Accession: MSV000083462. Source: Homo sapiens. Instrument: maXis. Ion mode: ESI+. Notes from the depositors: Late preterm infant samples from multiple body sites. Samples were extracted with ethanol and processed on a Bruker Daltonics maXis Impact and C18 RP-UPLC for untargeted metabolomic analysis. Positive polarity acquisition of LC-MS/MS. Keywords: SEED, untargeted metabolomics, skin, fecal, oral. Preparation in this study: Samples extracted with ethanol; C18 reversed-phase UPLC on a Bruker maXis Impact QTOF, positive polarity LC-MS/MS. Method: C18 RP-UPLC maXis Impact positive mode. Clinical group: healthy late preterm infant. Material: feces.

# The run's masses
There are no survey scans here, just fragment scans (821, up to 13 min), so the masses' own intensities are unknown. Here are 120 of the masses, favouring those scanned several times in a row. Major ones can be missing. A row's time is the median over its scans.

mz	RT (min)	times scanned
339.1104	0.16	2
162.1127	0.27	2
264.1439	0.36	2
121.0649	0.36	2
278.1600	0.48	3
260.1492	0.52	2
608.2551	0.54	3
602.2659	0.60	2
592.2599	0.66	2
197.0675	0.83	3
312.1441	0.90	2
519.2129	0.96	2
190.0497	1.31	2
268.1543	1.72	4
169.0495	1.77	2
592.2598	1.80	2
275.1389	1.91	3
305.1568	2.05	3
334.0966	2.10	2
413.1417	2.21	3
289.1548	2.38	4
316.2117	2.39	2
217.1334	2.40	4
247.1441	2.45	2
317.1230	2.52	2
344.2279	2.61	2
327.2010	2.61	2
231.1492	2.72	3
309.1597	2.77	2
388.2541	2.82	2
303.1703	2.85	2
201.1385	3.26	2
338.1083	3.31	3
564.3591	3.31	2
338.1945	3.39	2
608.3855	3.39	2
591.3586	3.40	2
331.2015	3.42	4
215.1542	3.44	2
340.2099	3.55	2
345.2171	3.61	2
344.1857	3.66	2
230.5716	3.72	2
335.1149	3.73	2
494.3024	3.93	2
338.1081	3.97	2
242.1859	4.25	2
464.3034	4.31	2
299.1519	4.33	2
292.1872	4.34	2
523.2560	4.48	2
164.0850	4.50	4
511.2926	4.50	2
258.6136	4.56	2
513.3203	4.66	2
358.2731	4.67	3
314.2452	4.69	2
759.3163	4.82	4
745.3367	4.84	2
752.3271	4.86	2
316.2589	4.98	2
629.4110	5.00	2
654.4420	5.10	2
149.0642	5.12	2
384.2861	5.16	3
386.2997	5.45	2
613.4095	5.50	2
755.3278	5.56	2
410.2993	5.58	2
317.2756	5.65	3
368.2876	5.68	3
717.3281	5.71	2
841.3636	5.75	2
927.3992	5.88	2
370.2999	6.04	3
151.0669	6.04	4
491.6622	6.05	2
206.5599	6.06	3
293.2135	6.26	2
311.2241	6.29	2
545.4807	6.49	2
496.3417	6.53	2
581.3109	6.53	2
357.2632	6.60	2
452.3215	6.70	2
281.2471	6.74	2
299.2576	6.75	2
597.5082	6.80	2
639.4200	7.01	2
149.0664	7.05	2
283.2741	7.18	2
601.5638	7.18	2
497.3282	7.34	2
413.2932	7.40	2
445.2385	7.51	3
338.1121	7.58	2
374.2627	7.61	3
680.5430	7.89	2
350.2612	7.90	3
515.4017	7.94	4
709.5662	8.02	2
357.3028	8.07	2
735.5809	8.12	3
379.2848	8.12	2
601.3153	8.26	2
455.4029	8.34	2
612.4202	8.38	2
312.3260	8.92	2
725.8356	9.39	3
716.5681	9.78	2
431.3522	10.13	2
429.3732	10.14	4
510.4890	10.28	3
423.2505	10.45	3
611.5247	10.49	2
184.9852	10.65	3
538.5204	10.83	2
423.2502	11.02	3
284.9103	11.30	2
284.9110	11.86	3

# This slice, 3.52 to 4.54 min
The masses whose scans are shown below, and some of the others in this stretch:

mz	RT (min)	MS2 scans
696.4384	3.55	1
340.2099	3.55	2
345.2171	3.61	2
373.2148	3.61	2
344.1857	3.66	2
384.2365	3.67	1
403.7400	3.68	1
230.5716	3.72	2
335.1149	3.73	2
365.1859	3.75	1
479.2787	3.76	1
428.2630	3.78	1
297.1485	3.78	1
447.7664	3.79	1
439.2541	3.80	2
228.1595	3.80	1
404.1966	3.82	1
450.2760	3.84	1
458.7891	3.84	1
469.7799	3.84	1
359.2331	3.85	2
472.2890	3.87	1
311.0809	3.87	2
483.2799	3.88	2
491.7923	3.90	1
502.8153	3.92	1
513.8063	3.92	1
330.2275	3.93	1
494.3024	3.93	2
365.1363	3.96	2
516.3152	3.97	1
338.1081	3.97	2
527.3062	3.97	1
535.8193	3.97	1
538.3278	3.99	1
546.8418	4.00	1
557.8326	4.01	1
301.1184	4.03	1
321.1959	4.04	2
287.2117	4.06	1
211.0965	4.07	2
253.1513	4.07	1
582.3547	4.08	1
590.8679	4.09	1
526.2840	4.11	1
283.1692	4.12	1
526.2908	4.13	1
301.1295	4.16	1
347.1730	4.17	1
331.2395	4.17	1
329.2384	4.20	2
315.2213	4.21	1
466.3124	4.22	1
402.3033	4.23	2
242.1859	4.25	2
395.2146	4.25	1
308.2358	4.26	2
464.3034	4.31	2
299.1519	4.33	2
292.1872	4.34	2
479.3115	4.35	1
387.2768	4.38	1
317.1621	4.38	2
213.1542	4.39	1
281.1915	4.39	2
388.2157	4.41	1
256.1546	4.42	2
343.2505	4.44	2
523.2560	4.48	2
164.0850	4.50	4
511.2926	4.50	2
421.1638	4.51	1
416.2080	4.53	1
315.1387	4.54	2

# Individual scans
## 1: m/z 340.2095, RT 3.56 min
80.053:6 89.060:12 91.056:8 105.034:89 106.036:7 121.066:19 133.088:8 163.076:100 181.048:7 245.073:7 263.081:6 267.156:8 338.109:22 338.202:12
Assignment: By mass alone: 121.066 C8H9O+, 89.060 C4H9O2+.

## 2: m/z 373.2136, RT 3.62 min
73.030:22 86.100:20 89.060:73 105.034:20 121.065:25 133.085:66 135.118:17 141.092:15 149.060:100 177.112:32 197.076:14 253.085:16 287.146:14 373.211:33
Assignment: By mass alone: 135.118 C10H15+, 121.065 C8H9O+, 89.060 C4H9O2+. Often a marker: 89.060 (polyethylene glycol unit); isomers are possible.

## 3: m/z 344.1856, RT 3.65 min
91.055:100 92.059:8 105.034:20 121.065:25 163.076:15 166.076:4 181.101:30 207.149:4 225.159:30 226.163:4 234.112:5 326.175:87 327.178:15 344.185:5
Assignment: Composition C20H26NO4+; not identified further.
Fragment ions:
- 91.055 C7H7+
- 105.034 C7H5O+
- 121.065 C8H9O+
- 163.076 C10H11O2+
- 181.101 C14H13+
- 234.112 C13H16NO3+
- 326.175 C20H24NO3+ loss of H2O
- 344.185 C20H26NO4+ (precursor)

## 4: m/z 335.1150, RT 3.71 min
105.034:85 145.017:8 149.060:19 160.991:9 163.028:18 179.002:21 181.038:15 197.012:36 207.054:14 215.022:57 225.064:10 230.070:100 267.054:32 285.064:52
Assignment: Likely metal adduct ion.

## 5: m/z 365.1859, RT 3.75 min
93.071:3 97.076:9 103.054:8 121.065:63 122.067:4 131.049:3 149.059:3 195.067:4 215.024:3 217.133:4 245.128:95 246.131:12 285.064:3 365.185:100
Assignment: Ranked ion formulas (unconfirmed): C22H25N2O3+, score 0.51. The first would be C22H24N2O3 as [M+H]+. Under C22H25N2O3+: fragments: 245.128 C14H17N2O2+, 121.065 C8H9O+, 103.054 C8H7+, 97.076 C5H9N2+.

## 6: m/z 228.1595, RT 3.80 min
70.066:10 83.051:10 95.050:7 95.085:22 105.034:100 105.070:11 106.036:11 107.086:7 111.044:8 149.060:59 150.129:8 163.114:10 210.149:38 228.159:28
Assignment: Composition C12H22NO3+; not identified further.
Fragment ions:
- 95.050 C6H7O+
- 95.085 C7H11+
- 105.034 C7H5O+
- 105.070 C8H9+
- 107.086 C8H11+
- 111.044 C6H7O2+
- 150.129 C10H16N+ loss of C2H6O3
- 210.149 C12H20NO2+ loss of H2O
- 228.159 C12H22NO3+ (precursor)

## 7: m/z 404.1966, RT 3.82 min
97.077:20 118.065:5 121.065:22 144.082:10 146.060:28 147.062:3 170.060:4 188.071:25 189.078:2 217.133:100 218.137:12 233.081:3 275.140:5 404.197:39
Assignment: By mass alone: 144.082 C10H10N+, 97.077 C5H9N2+.

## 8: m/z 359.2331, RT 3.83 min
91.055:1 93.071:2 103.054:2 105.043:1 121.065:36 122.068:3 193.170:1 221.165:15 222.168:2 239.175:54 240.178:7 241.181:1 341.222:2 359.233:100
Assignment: Ion C21H31N2O3+, likely [M+H]+ of C21H30N2O3; structure open.
Fragment ions:
- 103.054 C8H7+
- 121.065 C8H9O+
- 221.165 C13H21N2O+
- 239.175 C13H23N2O2+
- 341.222 C21H29N2O2+ loss of H2O
- 359.233 C21H31N2O3+ (precursor)

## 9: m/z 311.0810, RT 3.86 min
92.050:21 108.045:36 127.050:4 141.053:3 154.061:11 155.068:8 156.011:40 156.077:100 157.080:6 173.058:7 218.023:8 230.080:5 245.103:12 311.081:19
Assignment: Likely Sulfadimethoxine, COc1cc(NS(=O)(=O)c2ccc(N)cc2)nc(OC)n1 (C12H14N4O4S, [M+H]+). Likely class: Benzene and substituted derivatives.
Fragment ions:
- 92.050 C6H6N+ (piece *c1ccc(N)cc1)
- 108.045 C6H6NO+
- 154.061 C6H8N3O2+ (piece *Nc1cc(OC)nc(OC)n1)
- 156.011 C6H6NO2S+ (piece *S(=O)(=O)c1ccc(N)cc1)
- 156.077 C6H10N3O2+ (piece *Nc1cc(OC)nc(OC)n1)
- 218.023 C6H8N3O4S+ (piece *S(=O)(=O)Nc1cc(OC)nc(OC)n1)
- 245.103 C12H13N4O2+ loss of H2O2S
- 311.081 C12H15N4O4S+ (precursor)
Ranked candidates for C12H14N4O4S [M+H]+:
- 0.79 Sulfadimethoxine, COc1cc(NS(=O)(=O)c2ccc(N)cc2)nc(OC)n1
- 0.09 sulphamoprine, COc1cc(OC)nc(NS(=O)(=O)c2ccc(N)cc2)n1
- 0.05 Sulfadoxine, COc1ncnc(NS(=O)(=O)c2ccc(N)cc2)c1OC
- 0.07 not listed

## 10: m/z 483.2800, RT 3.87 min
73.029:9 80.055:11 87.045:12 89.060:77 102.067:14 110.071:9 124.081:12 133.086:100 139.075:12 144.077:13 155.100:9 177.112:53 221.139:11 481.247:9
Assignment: By mass alone: 89.060 C4H9O2+, 73.029 C3H5O2+. Often a marker: 89.060 (polyethylene glycol unit); isomers are possible.

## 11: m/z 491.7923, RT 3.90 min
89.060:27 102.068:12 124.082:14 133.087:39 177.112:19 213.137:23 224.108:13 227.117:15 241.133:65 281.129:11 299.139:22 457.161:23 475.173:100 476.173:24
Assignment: By mass alone: 133.087 C6H13O3+, 89.060 C4H9O2+. Often a marker: 133.087 (polyethylene glycol unit), 89.060 (polyethylene glycol unit); isomers are possible.

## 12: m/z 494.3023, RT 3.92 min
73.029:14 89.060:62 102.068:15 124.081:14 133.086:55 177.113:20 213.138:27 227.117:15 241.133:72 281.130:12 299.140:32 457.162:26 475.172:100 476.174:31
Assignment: By mass alone: 89.060 C4H9O2+, 73.029 C3H5O2+. Often a marker: 89.060 (polyethylene glycol unit); isomers are possible.

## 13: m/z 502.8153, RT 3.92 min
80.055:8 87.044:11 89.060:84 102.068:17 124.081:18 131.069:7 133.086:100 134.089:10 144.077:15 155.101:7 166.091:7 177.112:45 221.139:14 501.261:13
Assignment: By mass alone: 89.060 C4H9O2+, 87.044 C4H7O2+. Often a marker: 89.060 (polyethylene glycol unit); isomers are possible.

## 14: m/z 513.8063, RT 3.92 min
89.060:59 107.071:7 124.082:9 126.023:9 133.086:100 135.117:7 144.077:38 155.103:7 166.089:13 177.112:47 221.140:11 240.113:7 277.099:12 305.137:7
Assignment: By mass alone: 135.117 C10H15+, 107.071 C4H11O3+, 89.060 C4H9O2+. Often a marker: 89.060 (polyethylene glycol unit); isomers are possible.

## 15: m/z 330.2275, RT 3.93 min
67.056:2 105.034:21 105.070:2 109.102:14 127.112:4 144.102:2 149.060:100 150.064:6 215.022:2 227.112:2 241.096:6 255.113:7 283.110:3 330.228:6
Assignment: Best ion formula, uncertain: C17H32NO5+. A better scan would help confirm this.
Fragment ions:
- 105.034 C7H5O+
- 109.102 C8H13+
- 127.112 C8H15O+
- 149.060 C9H9O2+
- 330.228 C17H32NO5+ (precursor)

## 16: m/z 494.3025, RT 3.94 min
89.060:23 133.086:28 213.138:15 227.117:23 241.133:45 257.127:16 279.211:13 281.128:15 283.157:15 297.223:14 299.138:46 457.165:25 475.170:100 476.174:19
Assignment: By mass alone: 133.086 C6H13O3+, 89.060 C4H9O2+. Often a marker: 133.086 (polyethylene glycol unit), 89.060 (polyethylene glycol unit); isomers are possible.

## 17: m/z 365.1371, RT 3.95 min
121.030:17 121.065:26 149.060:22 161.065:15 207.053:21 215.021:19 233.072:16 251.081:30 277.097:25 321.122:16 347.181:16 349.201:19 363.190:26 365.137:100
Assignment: Best ion formula, uncertain: C20H22NaO5+. A better scan would help confirm this.

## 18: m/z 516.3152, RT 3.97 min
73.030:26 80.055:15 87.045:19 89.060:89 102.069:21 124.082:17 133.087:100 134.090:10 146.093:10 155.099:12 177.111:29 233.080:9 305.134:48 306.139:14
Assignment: Best ion formula, uncertain: C26H46NO9+. A better scan would help confirm this.
Fragment ions:
- 87.045 C4H7O2+
- 89.060 C4H9O2+
- 133.087 C6H13O3+
- 233.080 C13H13O4+

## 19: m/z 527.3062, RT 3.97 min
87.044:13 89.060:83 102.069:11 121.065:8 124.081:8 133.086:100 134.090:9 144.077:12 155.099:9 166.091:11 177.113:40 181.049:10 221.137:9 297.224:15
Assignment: Best ion formula, uncertain: C24H47O12+. A better scan would help confirm this.
Fragment ions:
- 87.044 C4H7O2+
- 89.060 C4H9O2+
- 121.065 C8H9O+
- 133.086 C6H13O3+
- 177.113 C8H17O4+
- 181.049 C9H9O4+
- 221.137 C10H21O5+
Ranked candidates for C24H46O12 [M+H]+:
- 0.07 C#COCCOCCOCCOCCOCCOCCOCCOCCOCCOCCOCCO
- 0.04 C=C(C)C(=O)OCCOCCOCCOCCOCCOCCOCCOCCOCCOCCO
- 0.89 not listed

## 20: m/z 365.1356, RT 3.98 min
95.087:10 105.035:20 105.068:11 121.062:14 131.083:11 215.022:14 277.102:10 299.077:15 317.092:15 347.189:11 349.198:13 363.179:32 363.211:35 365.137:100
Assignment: Best ion formula, uncertain: C20H22NaO5+.

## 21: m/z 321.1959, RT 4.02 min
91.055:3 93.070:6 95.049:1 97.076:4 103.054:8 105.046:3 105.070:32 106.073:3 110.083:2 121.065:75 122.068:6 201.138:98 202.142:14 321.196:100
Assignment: Composition C21H25N2O+; not identified further.
Fragment ions:
- 93.070 C7H9+
- 103.054 C8H7+
- 105.070 C8H9+
- 121.065 C8H9O+
- 201.138 C13H17N2+
- 321.196 C21H25N2O+ (precursor)

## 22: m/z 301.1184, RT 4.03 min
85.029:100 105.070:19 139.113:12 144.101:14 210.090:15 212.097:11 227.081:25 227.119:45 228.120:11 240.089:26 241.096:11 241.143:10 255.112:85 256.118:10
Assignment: Composition C16H17N2O4+; not identified further.
Fragment ions:
- 85.029 C4H5O2+
- 105.070 C8H9+
- 210.090 C14H12NO+ loss of C2H5NO3
- 227.081 C13H11N2O2+ loss of C3H6O2
- 227.119 C14H15N2O+ loss of C2H2O3
- 240.089 C14H12N2O2+•
- 255.112 C15H15N2O2+ loss of CH2O2

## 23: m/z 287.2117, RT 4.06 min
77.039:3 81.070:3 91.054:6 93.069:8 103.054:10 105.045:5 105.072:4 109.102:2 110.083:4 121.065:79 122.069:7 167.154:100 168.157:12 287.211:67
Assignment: Best ion formula, uncertain: C18H27N2O+.
Fragment ions:
- 91.054 C7H7+
- 93.069 C7H9+
- 103.054 C8H7+
- 105.045 C6H5N2+
- 121.065 C8H9O+
- 167.154 C10H19N2+
- 287.211 C18H27N2O+ (precursor)

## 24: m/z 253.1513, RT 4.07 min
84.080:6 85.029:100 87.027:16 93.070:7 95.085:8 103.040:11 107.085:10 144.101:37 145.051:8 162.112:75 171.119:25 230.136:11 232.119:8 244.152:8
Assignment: By mass alone: 103.040 C4H7O3+, 95.085 C7H11+, 85.029 C4H5O2+, 84.080 C5H10N+.

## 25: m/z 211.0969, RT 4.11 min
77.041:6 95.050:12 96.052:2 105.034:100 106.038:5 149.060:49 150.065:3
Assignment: Likely 2-(2-Hydroxyethoxy)ethyl benzoate, O=C(OCCOCCO)c1ccccc1 (C11H14O4, [M+H]+). Likely class: Benzene and substituted derivatives.
Fragment ions:
- 95.050 C6H7O+
- 105.034 C7H5O+ benzoyl
- 149.060 C9H9O2+ (piece *CCOC(=O)c1ccccc1)
Ranked candidates for C11H14O4 [M+H]+:
- 0.75 2-(2-Hydroxyethoxy)ethyl benzoate, O=C(OCCOCCO)c1ccccc1
- 0.25 not listed

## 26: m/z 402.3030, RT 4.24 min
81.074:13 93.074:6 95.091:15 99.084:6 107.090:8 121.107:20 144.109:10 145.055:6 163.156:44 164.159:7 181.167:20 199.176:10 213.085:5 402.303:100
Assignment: By mass alone: 163.156 C6H19N4O+.

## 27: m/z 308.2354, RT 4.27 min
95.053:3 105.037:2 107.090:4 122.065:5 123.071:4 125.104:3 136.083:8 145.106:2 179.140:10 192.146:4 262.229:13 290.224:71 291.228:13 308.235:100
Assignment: Precursor loses H2O to 290.224, CH2O2 to 262.229. Ranked ion formulas (unconfirmed): C17H30N3O2+, score 0.19.

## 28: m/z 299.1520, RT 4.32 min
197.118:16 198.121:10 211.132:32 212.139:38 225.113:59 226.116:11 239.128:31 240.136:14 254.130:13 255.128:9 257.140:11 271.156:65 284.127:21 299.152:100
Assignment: Precursor loses CO to 271.156, C2H2O to 257.140, CH3NO to 254.130. Ranked ion formulas (unconfirmed): C16H19N4O2+, score 0.39.

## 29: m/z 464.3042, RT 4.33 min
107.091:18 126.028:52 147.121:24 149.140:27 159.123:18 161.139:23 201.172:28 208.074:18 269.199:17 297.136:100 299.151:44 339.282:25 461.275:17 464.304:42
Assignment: Best ion formula, uncertain: C26H42NO6+. A better scan would help confirm this.

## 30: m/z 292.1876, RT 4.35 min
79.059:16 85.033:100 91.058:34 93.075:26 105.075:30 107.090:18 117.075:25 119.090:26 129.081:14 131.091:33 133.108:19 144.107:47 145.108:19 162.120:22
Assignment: By mass alone: 145.108 C5H13N4O+.

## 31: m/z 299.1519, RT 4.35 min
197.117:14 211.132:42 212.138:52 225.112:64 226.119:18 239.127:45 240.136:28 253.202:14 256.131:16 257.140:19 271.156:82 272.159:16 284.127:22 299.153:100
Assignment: Precursor loses C2H2O to 257.140.

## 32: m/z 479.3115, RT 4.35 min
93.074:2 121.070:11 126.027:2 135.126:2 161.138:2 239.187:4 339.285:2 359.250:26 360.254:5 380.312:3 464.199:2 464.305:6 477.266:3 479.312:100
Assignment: Best ion formula, uncertain: C26H43N2O6+. Another ion of the same compound would help confirm this.
Fragment ions:
- 359.250 C25H31N2+
- 479.312 C26H43N2O6+ (precursor)

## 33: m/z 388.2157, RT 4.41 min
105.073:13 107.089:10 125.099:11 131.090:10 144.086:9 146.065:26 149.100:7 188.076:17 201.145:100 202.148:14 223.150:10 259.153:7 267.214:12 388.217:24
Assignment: Best ion formula, uncertain: C19H34NO5S+. Some main peaks are unassigned, so the spectrum may be mixed.

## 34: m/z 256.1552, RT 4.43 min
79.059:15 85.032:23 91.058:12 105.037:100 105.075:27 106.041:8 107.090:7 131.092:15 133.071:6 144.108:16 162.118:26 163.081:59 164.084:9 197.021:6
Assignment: Best ion formula, uncertain: C13H22NO4+. A better scan would help confirm this. Some main peaks are unassigned, so the spectrum may be mixed.

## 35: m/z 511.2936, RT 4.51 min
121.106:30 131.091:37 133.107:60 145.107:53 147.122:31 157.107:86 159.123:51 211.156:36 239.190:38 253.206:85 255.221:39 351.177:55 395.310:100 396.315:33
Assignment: No annotation.

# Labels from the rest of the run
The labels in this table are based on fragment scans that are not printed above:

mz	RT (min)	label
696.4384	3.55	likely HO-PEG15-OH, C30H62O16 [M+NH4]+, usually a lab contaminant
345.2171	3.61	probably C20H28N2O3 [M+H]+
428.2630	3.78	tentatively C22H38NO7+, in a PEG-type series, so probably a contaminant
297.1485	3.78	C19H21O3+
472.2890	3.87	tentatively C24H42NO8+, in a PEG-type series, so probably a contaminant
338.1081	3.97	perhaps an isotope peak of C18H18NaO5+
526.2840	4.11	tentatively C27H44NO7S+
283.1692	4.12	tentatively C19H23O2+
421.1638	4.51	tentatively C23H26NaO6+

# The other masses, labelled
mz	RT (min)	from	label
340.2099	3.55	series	likely a PEG-type polymer or detergent, in a series 44.026 Da apart in neutral mass
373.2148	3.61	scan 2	not assigned
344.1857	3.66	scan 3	C20H26NO4+
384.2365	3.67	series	likely a PEG-type polymer or detergent, in a series 44.026 Da apart in neutral mass
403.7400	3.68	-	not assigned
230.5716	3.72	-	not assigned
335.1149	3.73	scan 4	probably a metal adduct ion
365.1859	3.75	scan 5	not assigned
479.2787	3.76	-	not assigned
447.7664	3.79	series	likely a PEG-type polymer or detergent, in a series 44.026 Da apart in neutral mass
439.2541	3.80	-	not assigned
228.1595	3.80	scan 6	C12H22NO3+
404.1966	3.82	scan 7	not assigned
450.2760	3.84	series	likely a PEG-type polymer or detergent, in a series 44.026 Da apart in neutral mass
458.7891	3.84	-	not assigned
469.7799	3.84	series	likely a PEG-type polymer or detergent, in a series 44.026 Da apart in neutral mass
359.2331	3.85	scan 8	probably C21H30N2O3 [M+H]+
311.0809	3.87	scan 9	likely Sulfadimethoxine, C12H14N4O4S [M+H]+, often an added standard
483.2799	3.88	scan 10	not assigned
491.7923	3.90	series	likely a PEG-type polymer or detergent, in a series 44.026 Da apart in neutral mass
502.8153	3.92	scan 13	not assigned
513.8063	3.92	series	likely a PEG-type polymer or detergent, in a series 44.026 Da apart in neutral mass
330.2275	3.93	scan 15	tentatively C17H32NO5+
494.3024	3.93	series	likely a PEG-type polymer or detergent, in a series 44.026 Da apart in neutral mass
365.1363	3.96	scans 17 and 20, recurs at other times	tentatively C20H22NaO5+ (perhaps background, or a peak's tail)
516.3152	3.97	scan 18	tentatively C26H46NO9+, in a PEG-type series, so probably a contaminant
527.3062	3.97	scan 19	tentatively C24H47O12+
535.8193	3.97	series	likely a PEG-type polymer or detergent, in a series 44.026 Da apart in neutral mass
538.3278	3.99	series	likely a PEG-type polymer or detergent, in a series 44.026 Da apart in neutral mass
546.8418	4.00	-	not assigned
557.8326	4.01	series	likely a PEG-type polymer or detergent, in a series 44.026 Da apart in neutral mass
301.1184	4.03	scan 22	C16H17N2O4+
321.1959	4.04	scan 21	C21H25N2O+
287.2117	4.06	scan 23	tentatively C18H27N2O+
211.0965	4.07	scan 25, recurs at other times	likely 2-(2-Hydroxyethoxy)ethyl benzoate, C11H14O4 [M+H]+, usually a lab contaminant (perhaps background, or a peak's tail)
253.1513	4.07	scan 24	not assigned
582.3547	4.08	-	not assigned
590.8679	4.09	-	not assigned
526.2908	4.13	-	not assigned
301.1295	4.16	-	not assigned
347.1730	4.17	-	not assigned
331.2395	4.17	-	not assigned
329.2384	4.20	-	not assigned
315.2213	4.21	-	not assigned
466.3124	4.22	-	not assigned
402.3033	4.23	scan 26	not assigned
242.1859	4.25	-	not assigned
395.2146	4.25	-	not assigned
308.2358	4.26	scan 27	not assigned
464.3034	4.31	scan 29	tentatively C26H42NO6+
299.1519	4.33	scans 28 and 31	not assigned
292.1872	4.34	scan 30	not assigned
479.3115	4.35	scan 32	tentatively C26H43N2O6+
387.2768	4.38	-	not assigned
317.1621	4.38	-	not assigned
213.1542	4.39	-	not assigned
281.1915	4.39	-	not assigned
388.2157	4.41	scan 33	tentatively C19H34NO5S+ (the spectrum may be mixed)
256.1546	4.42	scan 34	tentatively C13H22NO4+ (the spectrum may be mixed)
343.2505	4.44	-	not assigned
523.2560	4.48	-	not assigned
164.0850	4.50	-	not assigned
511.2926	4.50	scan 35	not assigned
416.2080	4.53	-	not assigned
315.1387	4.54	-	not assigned